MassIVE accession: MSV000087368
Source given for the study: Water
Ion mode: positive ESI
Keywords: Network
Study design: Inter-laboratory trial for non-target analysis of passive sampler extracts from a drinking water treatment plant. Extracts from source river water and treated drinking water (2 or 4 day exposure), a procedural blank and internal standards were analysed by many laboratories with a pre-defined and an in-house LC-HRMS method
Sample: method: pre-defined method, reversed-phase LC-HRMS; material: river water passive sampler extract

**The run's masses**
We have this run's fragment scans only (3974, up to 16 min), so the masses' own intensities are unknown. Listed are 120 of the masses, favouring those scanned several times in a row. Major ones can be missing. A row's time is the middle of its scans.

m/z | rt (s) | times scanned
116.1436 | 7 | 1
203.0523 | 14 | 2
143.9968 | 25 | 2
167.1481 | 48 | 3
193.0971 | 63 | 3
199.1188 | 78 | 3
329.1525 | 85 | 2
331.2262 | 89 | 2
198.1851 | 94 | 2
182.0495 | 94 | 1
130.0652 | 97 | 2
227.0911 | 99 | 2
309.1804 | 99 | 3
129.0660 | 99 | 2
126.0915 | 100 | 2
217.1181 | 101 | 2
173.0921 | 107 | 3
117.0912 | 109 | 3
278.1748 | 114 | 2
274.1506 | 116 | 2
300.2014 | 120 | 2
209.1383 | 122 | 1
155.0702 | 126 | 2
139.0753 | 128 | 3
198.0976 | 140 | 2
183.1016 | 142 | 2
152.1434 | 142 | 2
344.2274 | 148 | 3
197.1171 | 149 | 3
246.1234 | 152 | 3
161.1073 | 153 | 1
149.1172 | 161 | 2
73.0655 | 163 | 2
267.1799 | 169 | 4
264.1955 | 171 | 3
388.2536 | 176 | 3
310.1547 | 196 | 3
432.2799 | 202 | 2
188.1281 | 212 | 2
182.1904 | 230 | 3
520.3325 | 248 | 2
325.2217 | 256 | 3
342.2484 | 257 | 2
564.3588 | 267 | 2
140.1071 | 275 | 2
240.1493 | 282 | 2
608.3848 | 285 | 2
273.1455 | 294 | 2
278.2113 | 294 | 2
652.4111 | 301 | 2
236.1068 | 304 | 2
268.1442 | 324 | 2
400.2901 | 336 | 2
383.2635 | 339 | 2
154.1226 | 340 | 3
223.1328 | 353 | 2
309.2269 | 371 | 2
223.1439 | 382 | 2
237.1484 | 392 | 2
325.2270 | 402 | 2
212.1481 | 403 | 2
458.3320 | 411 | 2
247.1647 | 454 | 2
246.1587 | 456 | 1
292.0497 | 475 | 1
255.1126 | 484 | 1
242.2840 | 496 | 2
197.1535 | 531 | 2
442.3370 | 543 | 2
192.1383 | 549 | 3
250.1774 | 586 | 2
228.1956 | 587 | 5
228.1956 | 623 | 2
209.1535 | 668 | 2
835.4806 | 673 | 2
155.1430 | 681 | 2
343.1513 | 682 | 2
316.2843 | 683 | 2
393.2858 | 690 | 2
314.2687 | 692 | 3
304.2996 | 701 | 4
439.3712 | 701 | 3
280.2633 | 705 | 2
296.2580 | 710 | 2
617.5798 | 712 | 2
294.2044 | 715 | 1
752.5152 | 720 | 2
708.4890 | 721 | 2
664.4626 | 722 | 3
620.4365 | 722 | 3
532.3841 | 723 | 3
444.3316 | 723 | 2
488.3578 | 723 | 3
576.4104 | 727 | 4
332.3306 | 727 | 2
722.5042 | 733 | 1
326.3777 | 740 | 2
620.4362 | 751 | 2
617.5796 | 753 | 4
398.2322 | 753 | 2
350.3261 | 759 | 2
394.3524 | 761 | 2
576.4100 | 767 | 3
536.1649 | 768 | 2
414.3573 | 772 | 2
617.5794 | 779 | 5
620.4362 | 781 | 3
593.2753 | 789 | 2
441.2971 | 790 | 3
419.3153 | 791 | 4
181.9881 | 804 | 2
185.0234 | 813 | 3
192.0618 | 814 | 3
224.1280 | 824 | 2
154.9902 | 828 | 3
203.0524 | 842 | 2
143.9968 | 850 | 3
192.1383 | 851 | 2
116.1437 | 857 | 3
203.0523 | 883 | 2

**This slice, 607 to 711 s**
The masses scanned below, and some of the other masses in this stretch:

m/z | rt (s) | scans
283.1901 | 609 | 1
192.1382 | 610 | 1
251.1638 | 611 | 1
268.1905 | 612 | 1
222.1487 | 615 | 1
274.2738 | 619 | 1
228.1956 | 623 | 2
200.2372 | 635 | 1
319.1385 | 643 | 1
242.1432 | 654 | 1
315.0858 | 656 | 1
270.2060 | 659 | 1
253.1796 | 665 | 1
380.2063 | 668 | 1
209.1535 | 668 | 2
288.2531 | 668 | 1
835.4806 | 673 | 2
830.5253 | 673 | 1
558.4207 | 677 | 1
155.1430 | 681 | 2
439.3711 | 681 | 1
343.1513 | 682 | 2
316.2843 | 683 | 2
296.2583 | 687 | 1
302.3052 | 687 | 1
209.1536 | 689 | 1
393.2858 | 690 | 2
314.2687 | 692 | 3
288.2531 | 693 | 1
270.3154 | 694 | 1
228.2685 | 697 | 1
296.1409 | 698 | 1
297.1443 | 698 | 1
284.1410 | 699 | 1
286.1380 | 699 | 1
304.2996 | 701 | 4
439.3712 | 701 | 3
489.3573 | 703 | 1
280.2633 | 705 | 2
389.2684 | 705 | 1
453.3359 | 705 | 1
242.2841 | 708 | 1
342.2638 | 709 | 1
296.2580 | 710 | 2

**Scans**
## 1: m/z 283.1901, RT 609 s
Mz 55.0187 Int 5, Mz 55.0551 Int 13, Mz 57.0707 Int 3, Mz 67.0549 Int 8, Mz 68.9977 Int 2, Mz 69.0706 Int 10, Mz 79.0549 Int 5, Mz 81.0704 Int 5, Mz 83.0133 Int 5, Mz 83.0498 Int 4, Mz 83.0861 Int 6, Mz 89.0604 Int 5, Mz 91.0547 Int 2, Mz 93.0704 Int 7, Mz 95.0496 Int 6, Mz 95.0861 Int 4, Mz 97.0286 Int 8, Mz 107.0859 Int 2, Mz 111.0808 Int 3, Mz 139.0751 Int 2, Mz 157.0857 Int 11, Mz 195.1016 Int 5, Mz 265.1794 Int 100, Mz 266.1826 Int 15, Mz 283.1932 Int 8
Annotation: C16H27O4+; most likely C16H26O4 as [M+H]+. No structure assigned.
Peaks:
- m/z 55.0187 C3H3O+
- m/z 55.0551 C4H7+
- m/z 67.0549 C5H7+
- m/z 69.0706 C5H9+
- m/z 79.0549 C6H7+
- m/z 81.0704 C6H9+
- m/z 83.0133 C4H3O2+
- m/z 83.0498 C5H7O+
- m/z 83.0861 C6H11+
- m/z 93.0704 C7H9+
- m/z 95.0496 C6H7O+
- m/z 95.0861 C7H11+
- m/z 97.0286 C5H5O2+
- m/z 157.0857 C8H13O3+
- m/z 195.1016 C11H15O3+ (loss of C5H12O)
- m/z 265.1794 C16H25O3+ (loss of H2O)
- m/z 283.1932 C16H27O4+ precursor

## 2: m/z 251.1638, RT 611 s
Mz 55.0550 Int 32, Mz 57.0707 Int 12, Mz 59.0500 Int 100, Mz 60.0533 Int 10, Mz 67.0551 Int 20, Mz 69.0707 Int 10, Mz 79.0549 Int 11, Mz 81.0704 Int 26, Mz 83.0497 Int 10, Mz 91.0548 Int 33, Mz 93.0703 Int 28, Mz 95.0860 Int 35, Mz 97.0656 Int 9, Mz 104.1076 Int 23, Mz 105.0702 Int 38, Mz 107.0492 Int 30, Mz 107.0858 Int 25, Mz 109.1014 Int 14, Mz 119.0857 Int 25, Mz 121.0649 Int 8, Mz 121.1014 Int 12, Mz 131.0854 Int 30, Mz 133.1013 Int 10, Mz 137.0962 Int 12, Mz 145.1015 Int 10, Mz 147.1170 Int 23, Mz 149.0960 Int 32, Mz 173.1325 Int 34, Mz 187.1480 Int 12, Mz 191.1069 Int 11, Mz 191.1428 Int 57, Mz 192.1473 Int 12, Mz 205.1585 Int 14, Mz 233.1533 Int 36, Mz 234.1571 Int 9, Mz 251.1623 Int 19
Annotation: C15H23O3+; most likely C15H22O3 as [M+H]+. No structure assigned.
Peaks:
- m/z 55.0550 C4H7+
- m/z 57.0707 C4H9+
- m/z 59.0500 C3H7O+
- m/z 67.0551 C5H7+
- m/z 69.0707 C5H9+
- m/z 79.0549 C6H7+
- m/z 81.0704 C6H9+
- m/z 83.0497 C5H7O+
- m/z 91.0548 C7H7+
- m/z 93.0703 C7H9+
- m/z 95.0860 C7H11+
- m/z 97.0656 C6H9O+
- m/z 105.0702 C8H9+
- m/z 107.0492 C7H7O+
- m/z 107.0858 C8H11+
- m/z 109.1014 C8H13+
- m/z 119.0857 C9H11+
- m/z 121.0649 C8H9O+
- m/z 121.1014 C9H13+
- m/z 131.0854 C10H11+
- m/z 133.1013 C10H13+
- m/z 137.0962 C9H13O+
- m/z 145.1015 C11H13+
- m/z 147.1170 C11H15+
- m/z 149.0960 C10H13O+
- m/z 173.1325 C13H17+ (loss of C2H6O3)
- m/z 187.1480 C14H19+ (loss of CH2O2 + H2O)
- m/z 191.1069 C12H15O2+ (loss of C3H8O)
- m/z 191.1428 C13H19O+ (loss of C2H4O2)
- m/z 205.1585 C14H21O+ (loss of CH2O2)
- m/z 233.1533 C15H21O2+ (loss of H2O)
- m/z 251.1623 C15H23O3+ precursor

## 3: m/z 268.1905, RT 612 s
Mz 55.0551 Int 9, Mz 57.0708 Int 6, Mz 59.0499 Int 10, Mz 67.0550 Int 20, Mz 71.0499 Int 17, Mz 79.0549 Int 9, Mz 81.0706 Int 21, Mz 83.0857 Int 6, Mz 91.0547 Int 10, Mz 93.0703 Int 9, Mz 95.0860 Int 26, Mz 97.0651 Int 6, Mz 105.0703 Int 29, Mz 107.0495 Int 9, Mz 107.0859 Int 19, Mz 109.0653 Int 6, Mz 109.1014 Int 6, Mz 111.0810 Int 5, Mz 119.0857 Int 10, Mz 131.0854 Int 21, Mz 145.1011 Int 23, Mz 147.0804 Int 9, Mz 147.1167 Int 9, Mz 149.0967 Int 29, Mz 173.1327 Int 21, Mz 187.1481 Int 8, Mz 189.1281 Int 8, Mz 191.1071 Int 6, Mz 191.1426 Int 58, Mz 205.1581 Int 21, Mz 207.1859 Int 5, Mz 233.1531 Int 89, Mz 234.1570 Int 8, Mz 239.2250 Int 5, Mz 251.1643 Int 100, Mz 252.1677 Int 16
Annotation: Appears at about the same time as scan 2, and the two masses fit one molecule, C15H22O3, as [M+H]+ there and [M+NH4]+ here. The ion is then C15H26NO3+.
Peaks:
- m/z 55.0551 C4H7+
- m/z 57.0708 C4H9+
- m/z 59.0499 C3H7O+
- m/z 67.0550 C5H7+
- m/z 71.0499 C4H7O+
- m/z 79.0549 C6H7+
- m/z 81.0706 C6H9+
- m/z 83.0857 C6H11+
- m/z 91.0547 C7H7+
- m/z 93.0703 C7H9+
- m/z 95.0860 C7H11+
- m/z 97.0651 C6H9O+
- m/z 105.0703 C8H9+
- m/z 107.0495 C7H7O+
- m/z 107.0859 C8H11+
- m/z 109.0653 C7H9O+
- m/z 109.1014 C8H13+
- m/z 111.0810 C7H11O+
- m/z 119.0857 C9H11+
- m/z 131.0854 C10H11+
- m/z 145.1011 C11H13+
- m/z 147.0804 C10H11O+
- m/z 147.1167 C11H15+
- m/z 149.0967 C10H13O+
- m/z 173.1327 C13H17+
- m/z 187.1481 C14H19+
- m/z 189.1281 C13H17O+
- m/z 191.1071 C12H15O2+
- m/z 191.1426 C13H19O+ (loss of C2H7NO2)
- m/z 233.1531 C15H21O2+ (loss of H2O + NH3)
- m/z 251.1643 C15H23O3+ (loss of NH3)

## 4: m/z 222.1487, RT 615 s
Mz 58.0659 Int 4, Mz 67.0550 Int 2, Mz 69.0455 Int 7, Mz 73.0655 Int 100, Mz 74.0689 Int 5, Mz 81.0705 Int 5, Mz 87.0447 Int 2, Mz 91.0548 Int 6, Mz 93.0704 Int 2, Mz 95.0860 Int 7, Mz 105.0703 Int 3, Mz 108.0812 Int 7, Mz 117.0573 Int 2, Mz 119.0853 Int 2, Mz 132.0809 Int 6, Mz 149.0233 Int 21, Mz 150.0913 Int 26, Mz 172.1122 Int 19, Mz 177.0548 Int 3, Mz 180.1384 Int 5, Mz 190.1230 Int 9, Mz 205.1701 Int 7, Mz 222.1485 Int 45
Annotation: The ion is C13H20NO2+.
Peaks:
- m/z 58.0659 C3H8N+
- m/z 73.0655 C4H9O+
- m/z 81.0705 C6H9+
- m/z 91.0548 C7H7+
- m/z 95.0860 C7H11+
- m/z 108.0812 C7H10N+
- m/z 132.0809 C9H10N+ (loss of C4H10O2)
- m/z 150.0913 C9H12NO+ (loss of C4H8O)
- m/z 172.1122 C12H14N+
- m/z 180.1384 C11H18NO+ (loss of C2H2O)
- m/z 190.1230 C12H16NO+ (loss of CH4O)
- m/z 222.1485 C13H20NO2+ precursor

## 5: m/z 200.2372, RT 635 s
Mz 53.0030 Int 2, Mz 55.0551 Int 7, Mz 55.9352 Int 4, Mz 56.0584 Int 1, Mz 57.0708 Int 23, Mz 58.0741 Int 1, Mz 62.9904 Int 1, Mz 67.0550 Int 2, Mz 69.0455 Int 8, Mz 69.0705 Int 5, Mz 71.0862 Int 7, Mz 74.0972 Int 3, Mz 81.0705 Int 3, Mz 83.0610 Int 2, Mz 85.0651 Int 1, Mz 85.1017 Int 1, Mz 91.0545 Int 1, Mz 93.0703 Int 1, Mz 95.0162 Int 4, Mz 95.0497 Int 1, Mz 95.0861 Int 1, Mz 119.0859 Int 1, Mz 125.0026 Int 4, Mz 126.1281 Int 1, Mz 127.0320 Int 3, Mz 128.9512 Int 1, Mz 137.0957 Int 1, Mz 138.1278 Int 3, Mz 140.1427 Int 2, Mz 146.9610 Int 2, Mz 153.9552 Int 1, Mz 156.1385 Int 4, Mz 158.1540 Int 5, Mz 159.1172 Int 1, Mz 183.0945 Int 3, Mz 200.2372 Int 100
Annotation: The ion is C13H30N+.
Peaks:
- m/z 55.0551 C4H7+
- m/z 57.0708 C4H9+
- m/z 69.0705 C5H9+
- m/z 71.0862 C5H11+
- m/z 85.1017 C6H13+
- m/z 200.2372 C13H30N+ precursor

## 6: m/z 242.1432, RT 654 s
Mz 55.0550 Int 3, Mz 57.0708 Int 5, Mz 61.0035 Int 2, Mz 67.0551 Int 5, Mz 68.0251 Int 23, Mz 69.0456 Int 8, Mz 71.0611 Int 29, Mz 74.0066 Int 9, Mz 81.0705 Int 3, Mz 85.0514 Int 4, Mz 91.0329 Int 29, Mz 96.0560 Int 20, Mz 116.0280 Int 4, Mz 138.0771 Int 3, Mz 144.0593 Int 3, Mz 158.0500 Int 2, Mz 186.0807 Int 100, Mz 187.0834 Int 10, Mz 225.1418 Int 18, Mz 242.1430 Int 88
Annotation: C10H19N5S, seen as [M+H]+. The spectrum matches Terbutryn, CCNc1nc(NC(C)(C)C)nc(SC)n1 (MSI level 2).
Peaks:
- m/z 57.0708 C4H9+ from *C(C)(C)C
- m/z 71.0611 C3H7N2+
- m/z 74.0066 C2H4NS+
- m/z 91.0329 C2H7N2S+
- m/z 96.0560 C4H6N3+
- m/z 116.0280 C3H6N3S+
- m/z 138.0771 C5H8N5+
- m/z 144.0593 C5H10N3S+ (loss of C5H10N2)
- m/z 186.0807 C6H12N5S+ from *Nc1nc(NCC)nc(SC)n1
- m/z 242.1430 C10H20N5S+ precursor

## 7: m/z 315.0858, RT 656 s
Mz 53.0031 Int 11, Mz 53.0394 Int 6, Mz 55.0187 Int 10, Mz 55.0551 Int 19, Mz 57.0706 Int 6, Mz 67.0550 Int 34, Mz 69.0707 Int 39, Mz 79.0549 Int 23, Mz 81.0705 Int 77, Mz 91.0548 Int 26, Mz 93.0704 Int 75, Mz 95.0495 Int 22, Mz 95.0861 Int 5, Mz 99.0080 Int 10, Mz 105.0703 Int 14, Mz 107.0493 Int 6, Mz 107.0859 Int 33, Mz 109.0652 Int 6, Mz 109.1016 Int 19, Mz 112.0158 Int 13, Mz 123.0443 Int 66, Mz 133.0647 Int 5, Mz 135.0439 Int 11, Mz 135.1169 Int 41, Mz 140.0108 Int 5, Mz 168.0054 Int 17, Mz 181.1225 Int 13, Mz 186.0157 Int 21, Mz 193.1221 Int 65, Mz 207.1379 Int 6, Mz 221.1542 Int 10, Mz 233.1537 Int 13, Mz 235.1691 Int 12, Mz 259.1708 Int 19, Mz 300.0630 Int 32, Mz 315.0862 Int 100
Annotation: Best formula C17H14O6 as [M+H]+; not identified further.
Peaks:
- m/z 53.0031 C3HO+
- m/z 53.0394 C4H5+
- m/z 55.0187 C3H3O+
- m/z 55.0551 C4H7+
- m/z 67.0550 C5H7+
- m/z 69.0707 C5H9+
- m/z 79.0549 C6H7+
- m/z 81.0705 C6H9+
- m/z 91.0548 C7H7+
- m/z 93.0704 C7H9+
- m/z 95.0495 C6H7O+
- m/z 99.0080 C4H3O3+
- m/z 105.0703 C8H9+
- m/z 107.0493 C7H7O+
- m/z 109.0652 C7H9O+
- m/z 112.0158 C5H4O3+•
- m/z 123.0443 C7H7O2+
- m/z 133.0647 C9H9O+
- m/z 135.0439 C8H7O2+
- m/z 168.0054 C7H4O5+•
- m/z 186.0157 C7H6O6+•
- m/z 300.0630 C16H12O6+•
- m/z 315.0862 C17H15O6+ precursor

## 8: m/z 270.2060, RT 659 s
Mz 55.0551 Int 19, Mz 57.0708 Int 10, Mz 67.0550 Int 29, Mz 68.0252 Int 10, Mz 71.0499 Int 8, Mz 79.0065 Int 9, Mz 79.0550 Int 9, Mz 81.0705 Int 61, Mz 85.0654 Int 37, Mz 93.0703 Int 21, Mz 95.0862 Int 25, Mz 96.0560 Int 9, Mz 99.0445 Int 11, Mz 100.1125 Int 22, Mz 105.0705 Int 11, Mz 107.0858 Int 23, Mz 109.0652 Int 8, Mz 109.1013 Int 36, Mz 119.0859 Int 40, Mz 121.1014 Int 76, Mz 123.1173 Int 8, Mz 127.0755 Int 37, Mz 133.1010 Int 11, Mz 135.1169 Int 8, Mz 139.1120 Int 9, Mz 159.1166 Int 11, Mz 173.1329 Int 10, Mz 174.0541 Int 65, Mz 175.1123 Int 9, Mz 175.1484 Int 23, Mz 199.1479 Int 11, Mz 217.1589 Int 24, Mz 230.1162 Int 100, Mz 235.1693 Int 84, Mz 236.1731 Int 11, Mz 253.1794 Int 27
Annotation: The ion is C15H28NO3+.
Peaks:
- m/z 55.0551 C4H7+
- m/z 57.0708 C4H9+
- m/z 67.0550 C5H7+
- m/z 71.0499 C4H7O+
- m/z 79.0550 C6H7+
- m/z 81.0705 C6H9+
- m/z 85.0654 C5H9O+
- m/z 93.0703 C7H9+
- m/z 95.0862 C7H11+
- m/z 99.0445 C5H7O2+
- m/z 105.0705 C8H9+
- m/z 107.0858 C8H11+
- m/z 109.0652 C7H9O+
- m/z 109.1013 C8H13+
- m/z 119.0859 C9H11+
- m/z 121.1014 C9H13+
- m/z 123.1173 C9H15+
- m/z 127.0755 C7H11O2+
- m/z 133.1010 C10H13+
- m/z 135.1169 C10H15+
- m/z 139.1120 C9H15O+
- m/z 159.1166 C12H15+
- m/z 173.1329 C13H17+
- m/z 175.1123 C12H15O+
- m/z 175.1484 C13H19+
- m/z 199.1479 C15H19+
- m/z 217.1589 C15H21O+ (loss of 2 H2O + NH3)
- m/z 235.1693 C15H23O2+ (loss of H2O + NH3)
- m/z 253.1794 C15H25O3+ (loss of NH3)

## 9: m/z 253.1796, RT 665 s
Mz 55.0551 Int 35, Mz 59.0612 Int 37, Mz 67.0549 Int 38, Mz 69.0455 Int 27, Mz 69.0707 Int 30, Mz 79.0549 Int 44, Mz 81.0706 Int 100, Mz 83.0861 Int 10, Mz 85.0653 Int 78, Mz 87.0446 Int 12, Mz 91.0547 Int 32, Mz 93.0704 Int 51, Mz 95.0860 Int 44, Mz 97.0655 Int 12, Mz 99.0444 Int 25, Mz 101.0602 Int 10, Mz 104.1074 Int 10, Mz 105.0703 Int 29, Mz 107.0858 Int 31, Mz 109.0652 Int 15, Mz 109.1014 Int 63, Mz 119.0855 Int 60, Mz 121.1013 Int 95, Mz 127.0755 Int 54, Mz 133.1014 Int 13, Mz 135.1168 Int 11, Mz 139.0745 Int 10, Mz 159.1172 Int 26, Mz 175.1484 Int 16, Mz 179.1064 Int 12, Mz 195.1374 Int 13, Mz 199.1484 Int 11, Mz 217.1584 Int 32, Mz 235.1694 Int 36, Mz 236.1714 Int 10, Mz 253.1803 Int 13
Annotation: C15H25O3+; most likely C15H24O3 as [M+H]+. No structure assigned.
Possible structures for C15H24O3 [M+H]+ (probability):
- 0.15 tricinonoic acid, C=C(C=CC(CCC(C)=O)C(C)C)CCC(=O)O
- 0.08 7-methylidene-10-oxo-4-propan-2-ylundec-5-enoic acid, C=C(C=CC(CCC(=O)O)C(C)C)CCC(C)=O
- 0.77 not listed
Peaks:
- m/z 55.0551 C4H7+
- m/z 67.0549 C5H7+
- m/z 69.0707 C5H9+
- m/z 79.0549 C6H7+
- m/z 81.0706 C6H9+
- m/z 83.0861 C6H11+
- m/z 85.0653 C5H9O+
- m/z 87.0446 C4H7O2+
- m/z 91.0547 C7H7+
- m/z 93.0704 C7H9+
- m/z 95.0860 C7H11+
- m/z 97.0655 C6H9O+
- m/z 99.0444 C5H7O2+
- m/z 101.0602 C5H9O2+
- m/z 105.0703 C8H9+
- m/z 107.0858 C8H11+
- m/z 109.0652 C7H9O+
- m/z 109.1014 C8H13+
- m/z 119.0855 C9H11+
- m/z 121.1013 C9H13+
- m/z 127.0755 C7H11O2+
- m/z 133.1014 C10H13+
- m/z 135.1168 C10H15+
- m/z 159.1172 C12H15+
- m/z 175.1484 C13H19+ (loss of C2H6O3)
- m/z 179.1064 C11H15O2+ (loss of C4H10O)
- m/z 195.1374 C12H19O2+ (loss of C3H6O)
- m/z 199.1484 C15H19+ (loss of 3 H2O)
- m/z 217.1584 C15H21O+ (loss of 2 H2O)
- m/z 235.1694 C15H23O2+ (loss of H2O)
- m/z 253.1803 C15H25O3+ precursor

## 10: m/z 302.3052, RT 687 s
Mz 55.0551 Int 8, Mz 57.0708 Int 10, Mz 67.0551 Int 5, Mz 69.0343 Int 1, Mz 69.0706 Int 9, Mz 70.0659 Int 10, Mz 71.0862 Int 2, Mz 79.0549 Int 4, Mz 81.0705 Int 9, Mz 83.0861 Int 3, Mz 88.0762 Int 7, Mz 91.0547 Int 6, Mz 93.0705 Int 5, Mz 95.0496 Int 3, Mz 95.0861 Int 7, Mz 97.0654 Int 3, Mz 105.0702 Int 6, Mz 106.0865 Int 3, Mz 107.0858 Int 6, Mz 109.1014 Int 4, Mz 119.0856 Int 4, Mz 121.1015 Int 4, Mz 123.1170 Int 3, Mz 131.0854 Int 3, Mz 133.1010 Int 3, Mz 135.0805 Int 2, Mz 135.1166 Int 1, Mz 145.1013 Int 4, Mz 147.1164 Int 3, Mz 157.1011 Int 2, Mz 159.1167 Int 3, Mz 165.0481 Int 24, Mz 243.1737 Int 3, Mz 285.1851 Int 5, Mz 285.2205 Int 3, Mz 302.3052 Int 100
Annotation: Ion formula probably C18H40NO2+. The call may need more than this one scan.
Peaks:
- m/z 55.0551 C4H7+
- m/z 57.0708 C4H9+
- m/z 67.0551 C5H7+
- m/z 69.0343 C4H5O+
- m/z 69.0706 C5H9+
- m/z 71.0862 C5H11+
- m/z 79.0549 C6H7+
- m/z 81.0705 C6H9+
- m/z 83.0861 C6H11+
- m/z 93.0705 C7H9+
- m/z 95.0861 C7H11+
- m/z 97.0654 C6H9O+
- m/z 107.0858 C8H11+
- m/z 109.1014 C8H13+
- m/z 121.1015 C9H13+
- m/z 123.1170 C9H15+
- m/z 135.1166 C10H15+
- m/z 302.3052 C18H40NO2+ precursor

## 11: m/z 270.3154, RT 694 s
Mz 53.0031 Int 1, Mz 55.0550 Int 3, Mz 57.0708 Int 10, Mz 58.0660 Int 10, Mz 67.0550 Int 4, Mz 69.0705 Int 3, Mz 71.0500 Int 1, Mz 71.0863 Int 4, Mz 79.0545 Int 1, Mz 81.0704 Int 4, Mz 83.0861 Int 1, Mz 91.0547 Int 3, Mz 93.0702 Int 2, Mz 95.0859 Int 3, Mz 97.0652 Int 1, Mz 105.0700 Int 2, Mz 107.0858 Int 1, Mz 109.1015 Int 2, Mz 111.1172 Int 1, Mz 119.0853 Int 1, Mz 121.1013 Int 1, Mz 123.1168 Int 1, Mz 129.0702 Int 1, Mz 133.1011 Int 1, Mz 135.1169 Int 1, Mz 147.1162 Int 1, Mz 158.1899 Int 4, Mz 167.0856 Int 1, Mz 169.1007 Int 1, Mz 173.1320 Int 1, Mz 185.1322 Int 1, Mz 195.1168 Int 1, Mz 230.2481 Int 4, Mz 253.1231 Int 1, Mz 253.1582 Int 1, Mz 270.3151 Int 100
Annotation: Ion formula probably C18H40N+.
Peaks:
- m/z 55.0550 C4H7+
- m/z 57.0708 C4H9+
- m/z 58.0660 C3H8N+
- m/z 69.0705 C5H9+
- m/z 71.0863 C5H11+
- m/z 83.0861 C6H11+
- m/z 111.1172 C8H15+
- m/z 158.1899 C10H24N+
- m/z 270.3151 C18H40N+ precursor

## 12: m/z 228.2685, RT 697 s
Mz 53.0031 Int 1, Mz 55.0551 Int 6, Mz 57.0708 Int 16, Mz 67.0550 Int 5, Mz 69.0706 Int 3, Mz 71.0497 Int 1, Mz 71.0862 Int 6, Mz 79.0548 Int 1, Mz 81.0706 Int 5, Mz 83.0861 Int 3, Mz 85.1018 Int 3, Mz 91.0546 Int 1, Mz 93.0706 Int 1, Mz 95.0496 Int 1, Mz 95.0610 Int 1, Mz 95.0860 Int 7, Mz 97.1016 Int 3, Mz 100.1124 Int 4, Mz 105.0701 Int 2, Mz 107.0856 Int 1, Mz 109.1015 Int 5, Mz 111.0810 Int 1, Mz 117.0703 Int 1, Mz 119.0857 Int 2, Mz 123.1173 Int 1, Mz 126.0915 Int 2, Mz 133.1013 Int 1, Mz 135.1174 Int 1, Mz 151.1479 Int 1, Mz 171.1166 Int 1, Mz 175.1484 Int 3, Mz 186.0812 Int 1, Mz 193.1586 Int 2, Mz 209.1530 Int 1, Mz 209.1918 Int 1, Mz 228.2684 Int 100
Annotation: The ion is C15H34N+.
Peaks:
- m/z 55.0551 C4H7+
- m/z 57.0708 C4H9+
- m/z 69.0706 C5H9+
- m/z 71.0862 C5H11+
- m/z 83.0861 C6H11+
- m/z 85.1018 C6H13+
- m/z 97.1016 C7H13+
- m/z 228.2684 C15H34N+ precursor

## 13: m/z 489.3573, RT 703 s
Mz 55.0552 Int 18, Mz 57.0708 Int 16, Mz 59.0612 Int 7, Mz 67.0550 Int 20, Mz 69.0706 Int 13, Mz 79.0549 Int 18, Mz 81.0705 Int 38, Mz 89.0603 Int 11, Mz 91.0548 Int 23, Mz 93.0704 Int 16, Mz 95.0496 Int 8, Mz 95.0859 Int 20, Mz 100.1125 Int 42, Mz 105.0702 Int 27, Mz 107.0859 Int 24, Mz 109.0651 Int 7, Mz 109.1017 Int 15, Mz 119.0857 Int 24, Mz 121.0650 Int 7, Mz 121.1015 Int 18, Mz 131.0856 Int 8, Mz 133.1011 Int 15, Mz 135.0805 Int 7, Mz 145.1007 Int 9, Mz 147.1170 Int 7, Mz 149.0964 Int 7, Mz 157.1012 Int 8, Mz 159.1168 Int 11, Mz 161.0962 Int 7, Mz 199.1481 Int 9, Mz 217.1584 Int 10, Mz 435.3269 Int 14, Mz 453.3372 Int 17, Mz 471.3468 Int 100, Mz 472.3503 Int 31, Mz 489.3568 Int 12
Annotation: The ion is C30H49O5+.
Peaks:
- m/z 55.0552 C4H7+
- m/z 57.0708 C4H9+
- m/z 67.0550 C5H7+
- m/z 69.0706 C5H9+
- m/z 79.0549 C6H7+
- m/z 81.0705 C6H9+
- m/z 91.0548 C7H7+
- m/z 93.0704 C7H9+
- m/z 95.0496 C6H7O+
- m/z 95.0859 C7H11+
- m/z 105.0702 C8H9+
- m/z 107.0859 C8H11+
- m/z 109.0651 C7H9O+
- m/z 109.1017 C8H13+
- m/z 119.0857 C9H11+
- m/z 121.0650 C8H9O+
- m/z 121.1015 C9H13+
- m/z 131.0856 C10H11+
- m/z 133.1011 C10H13+
- m/z 135.0805 C9H11O+
- m/z 145.1007 C11H13+
- m/z 147.1170 C11H15+
- m/z 149.0964 C10H13O+
- m/z 157.1012 C12H13+
- m/z 159.1168 C12H15+
- m/z 161.0962 C11H13O+
- m/z 199.1481 C15H19+
- m/z 217.1584 C15H21O+
- m/z 435.3269 C30H43O2+ (loss of 3 H2O)
- m/z 453.3372 C30H45O3+ (loss of 2 H2O)
- m/z 471.3468 C30H47O4+ (loss of H2O)
- m/z 489.3568 C30H49O5+ precursor

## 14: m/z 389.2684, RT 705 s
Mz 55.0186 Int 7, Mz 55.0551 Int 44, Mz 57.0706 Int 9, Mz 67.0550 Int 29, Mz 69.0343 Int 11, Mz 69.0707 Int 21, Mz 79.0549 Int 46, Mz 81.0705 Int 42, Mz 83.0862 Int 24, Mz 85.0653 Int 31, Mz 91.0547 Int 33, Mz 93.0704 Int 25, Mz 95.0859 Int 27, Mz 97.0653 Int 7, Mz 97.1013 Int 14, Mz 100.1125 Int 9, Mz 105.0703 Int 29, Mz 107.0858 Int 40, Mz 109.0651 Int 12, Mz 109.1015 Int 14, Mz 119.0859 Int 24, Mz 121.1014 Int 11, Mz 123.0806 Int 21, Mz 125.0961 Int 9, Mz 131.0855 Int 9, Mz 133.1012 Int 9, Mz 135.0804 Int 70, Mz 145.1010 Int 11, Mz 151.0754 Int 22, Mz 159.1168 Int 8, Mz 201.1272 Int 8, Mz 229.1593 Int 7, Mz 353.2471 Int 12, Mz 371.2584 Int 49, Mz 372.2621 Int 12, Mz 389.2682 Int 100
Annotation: The ion is C24H37O4+.
Peaks:
- m/z 55.0186 C3H3O+
- m/z 55.0551 C4H7+
- m/z 57.0706 C4H9+
- m/z 67.0550 C5H7+
- m/z 69.0343 C4H5O+
- m/z 69.0707 C5H9+
- m/z 79.0549 C6H7+
- m/z 81.0705 C6H9+
- m/z 83.0862 C6H11+
- m/z 85.0653 C5H9O+
- m/z 91.0547 C7H7+
- m/z 93.0704 C7H9+
- m/z 95.0859 C7H11+
- m/z 97.0653 C6H9O+
- m/z 97.1013 C7H13+
- m/z 105.0703 C8H9+
- m/z 107.0858 C8H11+
- m/z 109.0651 C7H9O+
- m/z 109.1015 C8H13+
- m/z 119.0859 C9H11+
- m/z 121.1014 C9H13+
- m/z 123.0806 C8H11O+
- m/z 125.0961 C8H13O+
- m/z 131.0855 C10H11+
- m/z 133.1012 C10H13+
- m/z 135.0804 C9H11O+
- m/z 145.1010 C11H13+
- m/z 151.0754 C9H11O2+
- m/z 159.1168 C12H15+
- m/z 201.1272 C14H17O+
- m/z 229.1593 C16H21O+
- m/z 371.2584 C24H35O3+ (loss of H2O)
- m/z 389.2682 C24H37O4+ precursor

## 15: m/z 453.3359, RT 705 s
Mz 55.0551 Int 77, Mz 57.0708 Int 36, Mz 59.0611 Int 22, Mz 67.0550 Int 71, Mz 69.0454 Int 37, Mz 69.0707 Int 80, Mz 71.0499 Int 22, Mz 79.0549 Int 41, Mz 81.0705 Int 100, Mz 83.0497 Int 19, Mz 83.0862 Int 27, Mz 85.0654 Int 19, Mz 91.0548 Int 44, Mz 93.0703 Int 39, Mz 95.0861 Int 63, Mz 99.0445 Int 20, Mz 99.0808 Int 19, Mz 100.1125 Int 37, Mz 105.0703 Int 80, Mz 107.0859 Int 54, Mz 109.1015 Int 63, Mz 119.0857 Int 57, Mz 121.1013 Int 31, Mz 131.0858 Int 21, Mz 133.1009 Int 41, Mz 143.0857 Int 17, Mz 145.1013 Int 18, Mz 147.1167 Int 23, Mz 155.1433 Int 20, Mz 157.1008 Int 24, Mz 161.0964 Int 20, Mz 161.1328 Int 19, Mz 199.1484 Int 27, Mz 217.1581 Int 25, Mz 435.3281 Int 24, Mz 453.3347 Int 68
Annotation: The ion is C30H45O3+.
Peaks:
- m/z 55.0551 C4H7+
- m/z 57.0708 C4H9+
- m/z 67.0550 C5H7+
- m/z 69.0707 C5H9+
- m/z 71.0499 C4H7O+
- m/z 79.0549 C6H7+
- m/z 81.0705 C6H9+
- m/z 83.0497 C5H7O+
- m/z 83.0862 C6H11+
- m/z 85.0654 C5H9O+
- m/z 91.0548 C7H7+
- m/z 93.0703 C7H9+
- m/z 95.0861 C7H11+
- m/z 99.0445 C5H7O2+
- m/z 99.0808 C6H11O+
- m/z 105.0703 C8H9+
- m/z 107.0859 C8H11+
- m/z 109.1015 C8H13+
- m/z 119.0857 C9H11+
- m/z 121.1013 C9H13+
- m/z 131.0858 C10H11+
- m/z 133.1009 C10H13+
- m/z 143.0857 C11H11+
- m/z 145.1013 C11H13+
- m/z 147.1167 C11H15+
- m/z 155.1433 C10H19O+
- m/z 157.1008 C12H13+
- m/z 161.0964 C11H13O+
- m/z 161.1328 C12H17+
- m/z 199.1484 C15H19+
- m/z 453.3347 C30H45O3+ precursor

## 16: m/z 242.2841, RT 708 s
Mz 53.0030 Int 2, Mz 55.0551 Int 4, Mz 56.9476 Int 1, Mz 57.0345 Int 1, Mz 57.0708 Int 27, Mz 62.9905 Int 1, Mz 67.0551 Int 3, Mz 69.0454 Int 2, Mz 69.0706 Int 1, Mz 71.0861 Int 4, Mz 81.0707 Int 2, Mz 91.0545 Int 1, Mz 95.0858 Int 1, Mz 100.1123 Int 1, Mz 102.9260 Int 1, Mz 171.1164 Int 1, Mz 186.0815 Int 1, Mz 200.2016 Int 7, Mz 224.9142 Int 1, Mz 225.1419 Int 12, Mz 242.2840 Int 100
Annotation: The ion is C16H36N+.
Peaks:
- m/z 55.0551 C4H7+
- m/z 57.0708 C4H9+
- m/z 71.0861 C5H11+
- m/z 242.2840 C16H36N+ precursor

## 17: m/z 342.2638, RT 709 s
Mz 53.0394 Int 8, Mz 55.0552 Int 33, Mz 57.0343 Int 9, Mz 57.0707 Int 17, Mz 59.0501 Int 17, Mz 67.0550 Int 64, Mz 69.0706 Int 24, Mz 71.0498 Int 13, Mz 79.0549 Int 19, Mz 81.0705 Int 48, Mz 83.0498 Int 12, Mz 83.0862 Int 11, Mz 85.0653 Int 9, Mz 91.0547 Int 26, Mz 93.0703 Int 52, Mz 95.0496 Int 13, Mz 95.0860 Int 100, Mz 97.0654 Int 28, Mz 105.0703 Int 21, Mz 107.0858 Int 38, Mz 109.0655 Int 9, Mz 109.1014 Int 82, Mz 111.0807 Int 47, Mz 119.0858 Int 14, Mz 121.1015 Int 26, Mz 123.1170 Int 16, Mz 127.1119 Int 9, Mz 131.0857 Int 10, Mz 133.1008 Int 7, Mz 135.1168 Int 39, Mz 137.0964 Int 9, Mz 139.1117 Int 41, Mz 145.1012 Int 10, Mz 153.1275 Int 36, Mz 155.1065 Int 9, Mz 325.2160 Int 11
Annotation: C19H36NO4+; most likely C19H32O4 as [M+NH4]+. No structure assigned.
Peaks:
- m/z 53.0394 C4H5+
- m/z 55.0552 C4H7+
- m/z 57.0343 C3H5O+
- m/z 57.0707 C4H9+
- m/z 59.0501 C3H7O+
- m/z 67.0550 C5H7+
- m/z 69.0706 C5H9+
- m/z 71.0498 C4H7O+
- m/z 79.0549 C6H7+
- m/z 81.0705 C6H9+
- m/z 83.0498 C5H7O+
- m/z 83.0862 C6H11+
- m/z 85.0653 C5H9O+
- m/z 91.0547 C7H7+
- m/z 93.0703 C7H9+
- m/z 95.0496 C6H7O+
- m/z 95.0860 C7H11+
- m/z 97.0654 C6H9O+
- m/z 105.0703 C8H9+
- m/z 107.0858 C8H11+
- m/z 109.0655 C7H9O+
- m/z 109.1014 C8H13+
- m/z 111.0807 C7H11O+
- m/z 119.0858 C9H11+
- m/z 121.1015 C9H13+
- m/z 123.1170 C9H15+
- m/z 127.1119 C8H15O+
- m/z 131.0857 C10H11+
- m/z 133.1008 C10H13+
- m/z 135.1168 C10H15+
- m/z 137.0964 C9H13O+
- m/z 139.1117 C9H15O+
- m/z 145.1012 C11H13+
- m/z 153.1275 C10H17O+
- m/z 155.1065 C9H15O2+

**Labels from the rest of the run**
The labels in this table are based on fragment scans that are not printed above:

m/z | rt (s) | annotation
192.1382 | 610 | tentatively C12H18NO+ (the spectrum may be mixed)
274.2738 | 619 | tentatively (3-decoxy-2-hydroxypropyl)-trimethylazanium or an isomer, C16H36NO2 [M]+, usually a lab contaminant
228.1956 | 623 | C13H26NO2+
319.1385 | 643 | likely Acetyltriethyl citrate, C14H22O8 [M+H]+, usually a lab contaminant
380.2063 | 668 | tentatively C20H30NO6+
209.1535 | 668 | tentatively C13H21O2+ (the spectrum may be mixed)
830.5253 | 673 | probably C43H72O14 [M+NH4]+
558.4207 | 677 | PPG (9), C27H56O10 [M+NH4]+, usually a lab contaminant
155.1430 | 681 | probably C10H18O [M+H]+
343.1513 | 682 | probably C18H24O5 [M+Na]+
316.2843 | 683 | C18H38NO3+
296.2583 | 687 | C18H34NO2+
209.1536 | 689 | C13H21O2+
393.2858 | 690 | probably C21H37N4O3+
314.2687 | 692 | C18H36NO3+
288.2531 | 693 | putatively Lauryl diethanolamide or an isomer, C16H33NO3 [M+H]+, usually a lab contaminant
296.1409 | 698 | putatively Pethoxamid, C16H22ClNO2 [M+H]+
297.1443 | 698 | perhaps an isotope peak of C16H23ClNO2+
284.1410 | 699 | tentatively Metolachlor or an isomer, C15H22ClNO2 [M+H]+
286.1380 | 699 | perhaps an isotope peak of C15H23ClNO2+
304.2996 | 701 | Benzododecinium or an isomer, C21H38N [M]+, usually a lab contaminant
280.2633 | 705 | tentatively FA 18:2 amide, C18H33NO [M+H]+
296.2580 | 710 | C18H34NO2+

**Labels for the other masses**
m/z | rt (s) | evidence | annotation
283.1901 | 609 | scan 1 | probably C16H26O4 [M+H]+
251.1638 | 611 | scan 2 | probably C15H22O3 [M+H]+
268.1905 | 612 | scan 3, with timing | probably [M+NH4]+ of the molecule that gives 251.1638 (C15H22O3)
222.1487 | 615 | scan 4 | C13H20NO2+
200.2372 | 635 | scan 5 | C13H30N+
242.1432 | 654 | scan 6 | putatively Terbutryn, C10H19N5S [M+H]+
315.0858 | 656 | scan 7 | probably C17H14O6 [M+H]+
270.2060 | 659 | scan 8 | C15H28NO3+
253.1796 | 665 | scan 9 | probably C15H24O3 [M+H]+
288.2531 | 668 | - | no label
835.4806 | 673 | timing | probably [M+Na]+ of the molecule that gives 830.5253 (C43H72O14)
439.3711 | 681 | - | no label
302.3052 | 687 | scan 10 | tentatively C18H40NO2+
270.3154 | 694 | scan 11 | tentatively C18H40N+
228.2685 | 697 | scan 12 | C15H34N+
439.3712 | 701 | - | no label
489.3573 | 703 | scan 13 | C30H49O5+
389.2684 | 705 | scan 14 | C24H37O4+
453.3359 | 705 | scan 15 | C30H45O3+
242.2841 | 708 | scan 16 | C16H36N+
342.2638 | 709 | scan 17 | probably C19H32O4 [M+NH4]+

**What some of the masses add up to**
- At 611 s, 2 masses probably come from one molecule, C15H22O3: 251.1638 [M+H]+ and 268.1905 [M+NH4]+.
- At 673 s, 2 masses probably come from one molecule, C43H72O14: 830.5253 [M+NH4]+ and 835.4806 [M+Na]+.